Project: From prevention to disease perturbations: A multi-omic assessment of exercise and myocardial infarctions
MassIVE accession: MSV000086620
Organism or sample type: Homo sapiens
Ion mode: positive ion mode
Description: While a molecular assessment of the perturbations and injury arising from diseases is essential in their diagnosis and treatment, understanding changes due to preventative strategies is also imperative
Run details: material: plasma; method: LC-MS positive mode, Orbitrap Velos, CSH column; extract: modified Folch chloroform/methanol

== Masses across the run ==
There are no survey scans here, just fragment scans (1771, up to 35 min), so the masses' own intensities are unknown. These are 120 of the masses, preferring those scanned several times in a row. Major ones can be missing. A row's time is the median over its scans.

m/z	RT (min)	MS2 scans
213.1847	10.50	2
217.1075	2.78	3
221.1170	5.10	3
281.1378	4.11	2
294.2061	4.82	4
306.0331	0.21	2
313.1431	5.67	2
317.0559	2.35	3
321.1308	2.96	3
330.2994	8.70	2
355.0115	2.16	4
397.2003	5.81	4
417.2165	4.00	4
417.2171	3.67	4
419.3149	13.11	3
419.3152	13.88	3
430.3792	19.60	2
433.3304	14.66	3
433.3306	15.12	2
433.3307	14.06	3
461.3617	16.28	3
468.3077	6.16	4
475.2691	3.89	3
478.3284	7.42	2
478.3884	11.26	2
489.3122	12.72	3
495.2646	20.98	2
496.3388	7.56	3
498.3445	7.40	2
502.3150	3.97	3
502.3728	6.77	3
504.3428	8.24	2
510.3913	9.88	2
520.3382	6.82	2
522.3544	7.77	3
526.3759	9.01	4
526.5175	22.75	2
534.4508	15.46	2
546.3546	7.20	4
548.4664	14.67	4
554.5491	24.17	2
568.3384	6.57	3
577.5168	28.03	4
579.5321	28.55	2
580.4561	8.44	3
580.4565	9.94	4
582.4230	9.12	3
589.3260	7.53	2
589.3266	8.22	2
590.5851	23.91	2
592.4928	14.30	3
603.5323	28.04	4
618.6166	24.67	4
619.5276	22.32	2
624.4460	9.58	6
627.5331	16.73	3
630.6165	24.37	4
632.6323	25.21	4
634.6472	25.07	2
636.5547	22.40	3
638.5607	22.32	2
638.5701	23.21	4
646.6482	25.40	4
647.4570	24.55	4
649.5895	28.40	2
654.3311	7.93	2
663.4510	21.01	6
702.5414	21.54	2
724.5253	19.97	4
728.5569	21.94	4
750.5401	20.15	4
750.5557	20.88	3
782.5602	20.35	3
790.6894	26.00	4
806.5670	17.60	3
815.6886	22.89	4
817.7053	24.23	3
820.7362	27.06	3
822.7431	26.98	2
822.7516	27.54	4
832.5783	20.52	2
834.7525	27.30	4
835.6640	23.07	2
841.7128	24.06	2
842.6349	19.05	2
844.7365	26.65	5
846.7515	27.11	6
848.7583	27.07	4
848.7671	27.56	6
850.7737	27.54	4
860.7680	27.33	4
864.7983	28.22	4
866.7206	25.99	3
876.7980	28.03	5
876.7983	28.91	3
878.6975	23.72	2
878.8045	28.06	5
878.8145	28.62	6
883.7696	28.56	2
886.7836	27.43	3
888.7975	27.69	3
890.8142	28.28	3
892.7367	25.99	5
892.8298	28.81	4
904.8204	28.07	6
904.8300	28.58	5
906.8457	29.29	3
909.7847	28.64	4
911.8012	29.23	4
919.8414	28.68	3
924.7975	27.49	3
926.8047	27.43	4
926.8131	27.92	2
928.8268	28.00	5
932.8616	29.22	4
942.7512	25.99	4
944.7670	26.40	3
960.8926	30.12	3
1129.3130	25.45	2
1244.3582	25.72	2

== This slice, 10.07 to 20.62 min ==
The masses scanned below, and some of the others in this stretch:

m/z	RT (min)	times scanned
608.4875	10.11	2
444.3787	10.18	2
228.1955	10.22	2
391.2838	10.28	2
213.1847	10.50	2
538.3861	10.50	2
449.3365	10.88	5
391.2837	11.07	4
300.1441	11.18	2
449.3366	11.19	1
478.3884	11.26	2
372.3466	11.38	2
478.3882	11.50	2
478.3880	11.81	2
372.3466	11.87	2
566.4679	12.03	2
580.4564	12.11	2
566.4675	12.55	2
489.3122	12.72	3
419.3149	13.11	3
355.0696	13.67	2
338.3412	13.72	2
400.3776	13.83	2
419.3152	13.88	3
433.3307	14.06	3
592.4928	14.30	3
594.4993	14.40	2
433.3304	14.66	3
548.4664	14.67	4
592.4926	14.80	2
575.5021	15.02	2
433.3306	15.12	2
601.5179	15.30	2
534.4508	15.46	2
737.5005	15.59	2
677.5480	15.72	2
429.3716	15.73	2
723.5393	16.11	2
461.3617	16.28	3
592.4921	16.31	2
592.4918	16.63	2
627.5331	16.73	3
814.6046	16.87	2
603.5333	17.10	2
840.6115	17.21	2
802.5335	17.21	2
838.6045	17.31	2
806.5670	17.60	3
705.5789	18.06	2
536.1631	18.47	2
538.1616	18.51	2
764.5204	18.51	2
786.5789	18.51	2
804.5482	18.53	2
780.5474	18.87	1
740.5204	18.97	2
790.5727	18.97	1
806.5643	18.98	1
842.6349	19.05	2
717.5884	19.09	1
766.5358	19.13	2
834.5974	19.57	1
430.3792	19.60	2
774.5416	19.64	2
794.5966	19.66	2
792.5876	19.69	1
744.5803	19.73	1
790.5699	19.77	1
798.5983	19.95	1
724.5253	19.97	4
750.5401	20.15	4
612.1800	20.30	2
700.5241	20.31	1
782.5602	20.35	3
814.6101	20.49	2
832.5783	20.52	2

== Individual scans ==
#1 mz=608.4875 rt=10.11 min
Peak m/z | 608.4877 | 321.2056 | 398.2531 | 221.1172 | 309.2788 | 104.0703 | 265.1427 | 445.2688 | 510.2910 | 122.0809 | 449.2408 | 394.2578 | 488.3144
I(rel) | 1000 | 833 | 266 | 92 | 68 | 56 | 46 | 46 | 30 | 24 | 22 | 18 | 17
Ranked ion formulas (unconfirmed): C36H66NO6+, score 0.85. If C36H66NO6+: fragment formulas: 398.2531 C21H36NO6+, 321.2056 C19H29O4+, 309.2788 C20H37O2+, 265.1427 C15H21O4+, 221.1172 C13H17O3+.

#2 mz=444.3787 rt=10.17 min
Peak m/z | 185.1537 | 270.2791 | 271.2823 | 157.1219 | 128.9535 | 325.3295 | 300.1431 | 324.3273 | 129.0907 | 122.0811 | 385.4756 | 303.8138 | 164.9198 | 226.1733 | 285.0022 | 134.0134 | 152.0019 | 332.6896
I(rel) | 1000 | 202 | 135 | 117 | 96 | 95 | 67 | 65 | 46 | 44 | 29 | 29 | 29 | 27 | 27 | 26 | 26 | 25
Low-mass fragments fit 157.1219 C9H17O2+. Ranked ion formulas (unconfirmed): C24H50N3O4+, score 0.25.

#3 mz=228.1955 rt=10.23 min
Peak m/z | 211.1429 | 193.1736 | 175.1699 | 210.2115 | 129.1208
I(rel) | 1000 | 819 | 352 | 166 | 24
Best ion formula, uncertain: C13H26NO2+. This scan alone may not settle the call. Much of the strong signal is not assigned to this ion.

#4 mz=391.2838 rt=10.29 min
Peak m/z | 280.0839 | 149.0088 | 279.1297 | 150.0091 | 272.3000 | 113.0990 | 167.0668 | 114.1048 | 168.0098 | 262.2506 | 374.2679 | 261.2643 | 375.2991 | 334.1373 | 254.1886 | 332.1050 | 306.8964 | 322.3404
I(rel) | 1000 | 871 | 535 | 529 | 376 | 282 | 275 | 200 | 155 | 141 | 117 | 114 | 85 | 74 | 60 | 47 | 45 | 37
Ion formula C24H39O4+; adduct and structure open. This scan alone may not settle the call. Much of the strong signal is not assigned to this ion.

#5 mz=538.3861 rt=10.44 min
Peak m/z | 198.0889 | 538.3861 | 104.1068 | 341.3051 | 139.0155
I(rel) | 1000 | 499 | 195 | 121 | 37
Ion C27H57NO7P+, likely [M+H]+ of C27H56NO7P; structure open.
Structure candidates, most likely first: CCCCCCCCCCCCCCCCOCC(COP(=O)([O-])OCCC[N+](C)(C)C)OC(C)=O as [M+H]+: 0.07; CCCCCCCCCCCCCCCCOCC(COP(=O)(OC)OCC[N+](C)(C)C)OC(C)=O as [M]+: 0.04; CCCCCCCCCCCCCCCCCC(=O)OCC(O)COP(=O)([O-])OCCC[N+](C)(C)C as [M+H]+: 0.04; other: 0.85
Annotated peaks: 104.1068 C5H14NO+; 198.0889 C6H17NO4P+; 341.3051 C21H41O3+ (C6H16NO4P lost); 538.3861 precursor

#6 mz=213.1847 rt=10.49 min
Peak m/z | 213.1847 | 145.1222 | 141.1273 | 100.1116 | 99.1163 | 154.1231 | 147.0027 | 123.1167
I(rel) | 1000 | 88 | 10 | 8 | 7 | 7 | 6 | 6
Ion formula C13H25O2+; adduct and structure open.
Annotated peaks: 99.1163 C7H15+ (C6H10O2 lost); 123.1167 C9H15+ (C4H10O2 lost); 141.1273 C9H17O+ (C4H8O lost); 145.1222 C8H17O2+ (C5H8 lost); 213.1847 precursor

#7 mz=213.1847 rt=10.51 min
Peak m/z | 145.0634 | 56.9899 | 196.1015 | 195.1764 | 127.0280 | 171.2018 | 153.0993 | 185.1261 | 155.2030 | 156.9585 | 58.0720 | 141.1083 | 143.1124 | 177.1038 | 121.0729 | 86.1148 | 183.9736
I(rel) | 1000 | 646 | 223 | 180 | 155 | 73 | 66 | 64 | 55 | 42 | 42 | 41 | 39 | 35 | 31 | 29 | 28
Ion formula C13H25O2+; adduct and structure open. This scan alone may not settle the call. Much of the strong signal is not assigned to this ion.

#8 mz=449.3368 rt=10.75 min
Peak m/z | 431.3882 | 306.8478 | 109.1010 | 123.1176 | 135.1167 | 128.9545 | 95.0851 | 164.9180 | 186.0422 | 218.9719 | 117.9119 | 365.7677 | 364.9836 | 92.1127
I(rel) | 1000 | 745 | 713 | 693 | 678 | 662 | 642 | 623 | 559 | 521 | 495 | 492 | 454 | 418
Best ion formula, uncertain: C26H45N2O4+. This scan alone may not settle the call.

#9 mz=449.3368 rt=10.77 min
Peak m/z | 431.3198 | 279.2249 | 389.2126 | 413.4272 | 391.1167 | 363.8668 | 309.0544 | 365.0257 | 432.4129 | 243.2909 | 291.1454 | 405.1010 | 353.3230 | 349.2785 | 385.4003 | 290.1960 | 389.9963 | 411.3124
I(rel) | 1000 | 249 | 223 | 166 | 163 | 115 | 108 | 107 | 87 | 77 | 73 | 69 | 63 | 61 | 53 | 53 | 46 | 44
Best ion formula, uncertain: C26H45N2O4+. This scan alone may not settle the call.

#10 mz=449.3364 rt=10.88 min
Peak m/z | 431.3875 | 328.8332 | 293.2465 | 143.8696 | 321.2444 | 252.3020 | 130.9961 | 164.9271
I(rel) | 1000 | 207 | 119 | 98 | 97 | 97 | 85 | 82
Best ion formula, uncertain: C26H45N2O4+. This scan alone may not settle the call.

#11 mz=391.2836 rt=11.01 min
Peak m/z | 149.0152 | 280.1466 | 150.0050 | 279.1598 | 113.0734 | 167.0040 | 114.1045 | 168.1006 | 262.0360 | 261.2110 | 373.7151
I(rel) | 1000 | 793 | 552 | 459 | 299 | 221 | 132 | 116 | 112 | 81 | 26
Ion formula C24H39O4+; adduct and structure open. This scan alone may not settle the call. Much of the strong signal is not assigned to this ion.

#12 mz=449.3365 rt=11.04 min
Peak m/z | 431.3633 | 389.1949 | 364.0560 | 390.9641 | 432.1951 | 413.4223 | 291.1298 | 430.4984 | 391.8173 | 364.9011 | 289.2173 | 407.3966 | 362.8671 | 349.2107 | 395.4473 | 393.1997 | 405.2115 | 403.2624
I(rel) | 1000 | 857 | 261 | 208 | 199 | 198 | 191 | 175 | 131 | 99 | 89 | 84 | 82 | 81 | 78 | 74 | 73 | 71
Best ion formula, uncertain: C26H45N2O4+. This scan alone may not settle the call. Much of the strong signal is not assigned to this ion.

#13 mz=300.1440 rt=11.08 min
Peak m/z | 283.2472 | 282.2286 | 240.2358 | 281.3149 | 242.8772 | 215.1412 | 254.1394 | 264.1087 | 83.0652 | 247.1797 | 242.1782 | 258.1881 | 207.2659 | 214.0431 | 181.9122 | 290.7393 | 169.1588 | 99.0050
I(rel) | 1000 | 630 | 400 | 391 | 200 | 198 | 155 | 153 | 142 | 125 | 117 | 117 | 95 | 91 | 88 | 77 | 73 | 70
Mass differences fit CH2O2 to 254.1394. Low-mass fragments fit 169.1588 C11H21O+.

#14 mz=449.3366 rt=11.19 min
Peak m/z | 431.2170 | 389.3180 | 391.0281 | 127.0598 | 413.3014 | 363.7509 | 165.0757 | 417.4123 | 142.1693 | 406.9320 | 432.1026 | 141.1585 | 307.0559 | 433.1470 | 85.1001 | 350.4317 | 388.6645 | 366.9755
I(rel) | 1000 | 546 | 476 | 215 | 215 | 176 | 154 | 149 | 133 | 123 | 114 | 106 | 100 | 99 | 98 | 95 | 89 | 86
Best ion formula, uncertain: C26H45N2O4+. This scan alone may not settle the call. Much of the strong signal is not assigned to this ion.

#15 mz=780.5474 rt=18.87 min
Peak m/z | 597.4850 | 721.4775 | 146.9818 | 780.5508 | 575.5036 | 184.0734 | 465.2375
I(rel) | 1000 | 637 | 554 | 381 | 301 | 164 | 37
Ion C42H80NNaO8P+, likely [M+Na]+ of C42H80NO8P; structure open.
Annotated peaks: 146.9818 C2H5NaO4P+; 575.5036 C37H67O4+; 721.4775 C39H71NaO8P+ (C3H9N lost); 780.5508 precursor

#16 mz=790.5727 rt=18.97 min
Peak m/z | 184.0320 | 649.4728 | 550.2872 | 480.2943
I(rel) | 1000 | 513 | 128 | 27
Best ion formula, uncertain: C46H81NO7P+. This scan alone may not settle the call.

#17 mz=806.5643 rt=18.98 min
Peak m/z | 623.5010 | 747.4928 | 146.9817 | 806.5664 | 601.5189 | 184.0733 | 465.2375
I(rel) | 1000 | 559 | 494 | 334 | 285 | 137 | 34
Probably PC 36:3, C44H82NO8P, as [M+Na]+.
Annotated peaks: 146.9817 C2H5NaO4P+; 601.5189 C39H69O4+; 747.4928 C41H73NaO8P+ (C3H9N lost); 806.5664 precursor

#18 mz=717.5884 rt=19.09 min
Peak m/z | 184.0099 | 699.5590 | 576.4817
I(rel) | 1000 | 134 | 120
Best ion formula, uncertain: C40H82N2O6P+. This scan alone may not settle the call.

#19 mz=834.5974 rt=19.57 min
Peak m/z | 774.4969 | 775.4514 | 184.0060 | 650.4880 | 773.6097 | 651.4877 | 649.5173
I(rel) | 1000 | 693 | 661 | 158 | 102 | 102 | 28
Best ion formula, uncertain: C48H85NO8P+. This scan alone may not settle the call. Much of the strong signal is not assigned to this ion.

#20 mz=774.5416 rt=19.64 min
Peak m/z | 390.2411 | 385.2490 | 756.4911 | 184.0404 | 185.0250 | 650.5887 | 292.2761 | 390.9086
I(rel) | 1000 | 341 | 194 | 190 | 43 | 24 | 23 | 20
Tentatively the lipid PE 40:6 (C45H78NO8P, [M+H-H2O]+). This scan alone may not settle the call.
Annotated peaks: 385.2490 C21H38O4P+

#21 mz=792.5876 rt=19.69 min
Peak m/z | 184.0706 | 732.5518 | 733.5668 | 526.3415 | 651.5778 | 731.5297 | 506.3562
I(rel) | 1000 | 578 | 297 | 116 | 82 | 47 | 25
Ion formula C46H83NO7P+; adduct and structure open. This scan alone may not settle the call.

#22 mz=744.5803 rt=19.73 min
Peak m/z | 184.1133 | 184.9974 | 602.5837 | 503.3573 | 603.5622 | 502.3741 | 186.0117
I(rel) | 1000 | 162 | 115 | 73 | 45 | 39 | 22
Best ion formula, uncertain: C42H81NO7P+. The selected precursor is its M+2 isotope peak.

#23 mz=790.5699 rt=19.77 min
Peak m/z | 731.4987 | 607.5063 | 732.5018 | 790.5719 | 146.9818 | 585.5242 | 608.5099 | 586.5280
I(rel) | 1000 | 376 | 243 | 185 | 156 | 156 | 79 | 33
Ion C44H82NNaO7P+, likely [M+Na]+ of C44H82NO7P; structure open. Likely class: Glycerophospholipids.
Annotated peaks: 146.9818 C2H5NaO4P+; 585.5242 C39H69O3+; 731.4987 C41H73NaO7P+ (C3H9N lost); 790.5719 precursor

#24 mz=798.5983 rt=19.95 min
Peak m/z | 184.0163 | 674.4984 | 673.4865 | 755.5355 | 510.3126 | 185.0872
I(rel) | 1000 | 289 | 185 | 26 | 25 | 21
Best ion formula, uncertain: C45H85NO8P+. Likely class: Glycerophospholipids. This scan alone may not settle the call.
Annotated peaks: 184.0163 C7H7NO3P+

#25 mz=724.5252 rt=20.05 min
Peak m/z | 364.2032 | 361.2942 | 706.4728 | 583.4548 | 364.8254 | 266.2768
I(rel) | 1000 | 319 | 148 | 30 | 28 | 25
Best ion formula, uncertain: C41H75NO7P+. Likely class: Glycerophospholipids.
Annotated peaks: 364.2032 C20H31NO3P+

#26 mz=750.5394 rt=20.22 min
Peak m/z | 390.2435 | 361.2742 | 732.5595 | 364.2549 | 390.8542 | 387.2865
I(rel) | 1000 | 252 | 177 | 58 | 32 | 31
Best ion formula, uncertain: C43H77NO7P+. Likely class: Glycerophospholipids.
Annotated peaks: 361.2742 C23H37O3+; 390.2435 C26H32NO2+

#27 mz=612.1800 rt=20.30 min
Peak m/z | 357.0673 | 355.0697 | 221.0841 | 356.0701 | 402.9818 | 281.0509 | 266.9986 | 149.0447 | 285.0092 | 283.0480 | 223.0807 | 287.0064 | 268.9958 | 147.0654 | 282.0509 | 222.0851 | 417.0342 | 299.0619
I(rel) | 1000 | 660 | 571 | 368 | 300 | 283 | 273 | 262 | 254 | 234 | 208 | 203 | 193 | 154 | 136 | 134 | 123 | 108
Low-mass fragments fit 149.0447 C5H9O5+, 147.0654 C6H11O4+.

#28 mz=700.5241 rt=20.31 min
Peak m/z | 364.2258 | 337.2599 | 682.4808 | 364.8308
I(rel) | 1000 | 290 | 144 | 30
Best ion formula, uncertain: C39H75NO7P+. Likely class: Glycerophospholipids. This scan alone may not settle the call.
Annotated peaks: 337.2599 C20H35NO3+•

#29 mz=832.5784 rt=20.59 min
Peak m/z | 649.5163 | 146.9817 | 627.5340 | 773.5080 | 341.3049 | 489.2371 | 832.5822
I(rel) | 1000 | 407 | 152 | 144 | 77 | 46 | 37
Tentatively the lipid PC 38:4 (C46H84NO8P, [M+Na]+).
Annotated peaks: 146.9817 C2H5NaO4P+; 341.3049 C21H41O3+; 489.2371 C25H39NaO6P+; 773.5080 C43H75NaO8P+ (C3H9N lost); 832.5822 precursor

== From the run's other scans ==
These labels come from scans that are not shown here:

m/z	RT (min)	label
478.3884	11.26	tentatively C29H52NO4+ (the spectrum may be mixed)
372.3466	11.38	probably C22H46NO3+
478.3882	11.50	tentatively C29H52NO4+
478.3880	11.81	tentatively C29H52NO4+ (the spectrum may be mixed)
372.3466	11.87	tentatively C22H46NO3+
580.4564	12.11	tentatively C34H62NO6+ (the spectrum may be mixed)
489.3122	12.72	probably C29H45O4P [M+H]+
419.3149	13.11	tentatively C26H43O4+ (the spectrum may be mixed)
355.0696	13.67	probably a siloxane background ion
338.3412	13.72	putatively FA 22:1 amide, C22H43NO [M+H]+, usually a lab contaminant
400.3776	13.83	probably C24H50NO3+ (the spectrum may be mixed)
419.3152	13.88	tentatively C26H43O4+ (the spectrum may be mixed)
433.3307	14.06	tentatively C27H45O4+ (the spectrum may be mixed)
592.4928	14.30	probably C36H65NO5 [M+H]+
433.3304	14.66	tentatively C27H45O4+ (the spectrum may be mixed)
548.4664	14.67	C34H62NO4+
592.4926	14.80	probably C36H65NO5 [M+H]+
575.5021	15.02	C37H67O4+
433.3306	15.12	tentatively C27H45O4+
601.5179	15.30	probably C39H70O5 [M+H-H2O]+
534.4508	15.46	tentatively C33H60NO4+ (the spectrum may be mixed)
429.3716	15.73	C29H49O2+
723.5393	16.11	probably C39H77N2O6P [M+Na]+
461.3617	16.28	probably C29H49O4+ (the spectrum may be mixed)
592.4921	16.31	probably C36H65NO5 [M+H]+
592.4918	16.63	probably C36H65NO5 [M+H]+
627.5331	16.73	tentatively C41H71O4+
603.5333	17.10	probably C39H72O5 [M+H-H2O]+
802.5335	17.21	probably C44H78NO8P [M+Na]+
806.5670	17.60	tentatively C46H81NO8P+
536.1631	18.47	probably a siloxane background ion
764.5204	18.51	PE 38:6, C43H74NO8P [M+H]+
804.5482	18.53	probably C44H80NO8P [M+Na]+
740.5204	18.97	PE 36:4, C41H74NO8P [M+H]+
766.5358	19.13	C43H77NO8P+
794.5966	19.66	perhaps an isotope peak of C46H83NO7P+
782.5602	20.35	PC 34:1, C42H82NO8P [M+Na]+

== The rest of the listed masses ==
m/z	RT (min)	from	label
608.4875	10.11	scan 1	no label
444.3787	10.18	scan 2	no label
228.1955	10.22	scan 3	tentatively C13H26NO2+ (the spectrum may be mixed)
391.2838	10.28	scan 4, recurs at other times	probably C24H39O4+ (the spectrum may be mixed) (perhaps background, or a peak's tail)
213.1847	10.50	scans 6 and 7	C13H25O2+
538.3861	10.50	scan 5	probably C27H56NO7P [M+H]+
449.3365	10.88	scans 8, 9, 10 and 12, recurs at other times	tentatively C26H45N2O4+ (perhaps background, or a peak's tail)
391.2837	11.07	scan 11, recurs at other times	probably C24H39O4+ (the spectrum may be mixed) (perhaps background, or a peak's tail)
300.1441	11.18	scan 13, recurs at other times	no label (perhaps background, or a peak's tail)
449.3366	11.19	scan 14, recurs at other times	tentatively C26H45N2O4+ (the spectrum may be mixed) (perhaps background, or a peak's tail)
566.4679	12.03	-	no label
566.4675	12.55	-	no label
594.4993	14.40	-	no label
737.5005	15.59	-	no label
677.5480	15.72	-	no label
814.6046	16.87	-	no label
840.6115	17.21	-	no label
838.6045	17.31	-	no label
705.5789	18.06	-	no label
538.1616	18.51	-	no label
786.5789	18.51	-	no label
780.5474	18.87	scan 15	probably C42H80NO8P [M+Na]+
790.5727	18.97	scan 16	tentatively C46H81NO7P+
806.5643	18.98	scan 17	likely PC 36:3, C44H82NO8P [M+Na]+
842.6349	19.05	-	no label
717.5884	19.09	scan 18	tentatively C40H82N2O6P+
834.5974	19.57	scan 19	tentatively C48H85NO8P+ (the spectrum may be mixed)
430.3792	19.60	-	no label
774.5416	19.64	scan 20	tentatively PE 40:6, C45H78NO8P [M+H-H2O]+
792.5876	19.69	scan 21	probably C46H83NO7P+
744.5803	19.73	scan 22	perhaps an isotope peak of C42H81NO7P+
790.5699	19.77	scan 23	probably C44H82NO7P [M+Na]+
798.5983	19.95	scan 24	tentatively C45H85NO8P+
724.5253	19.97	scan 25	tentatively C41H75NO7P+
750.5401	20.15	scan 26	tentatively C43H77NO7P+
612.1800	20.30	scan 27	no label
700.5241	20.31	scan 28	tentatively C39H75NO7P+
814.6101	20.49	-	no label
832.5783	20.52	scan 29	tentatively PC 38:4, C46H84NO8P [M+Na]+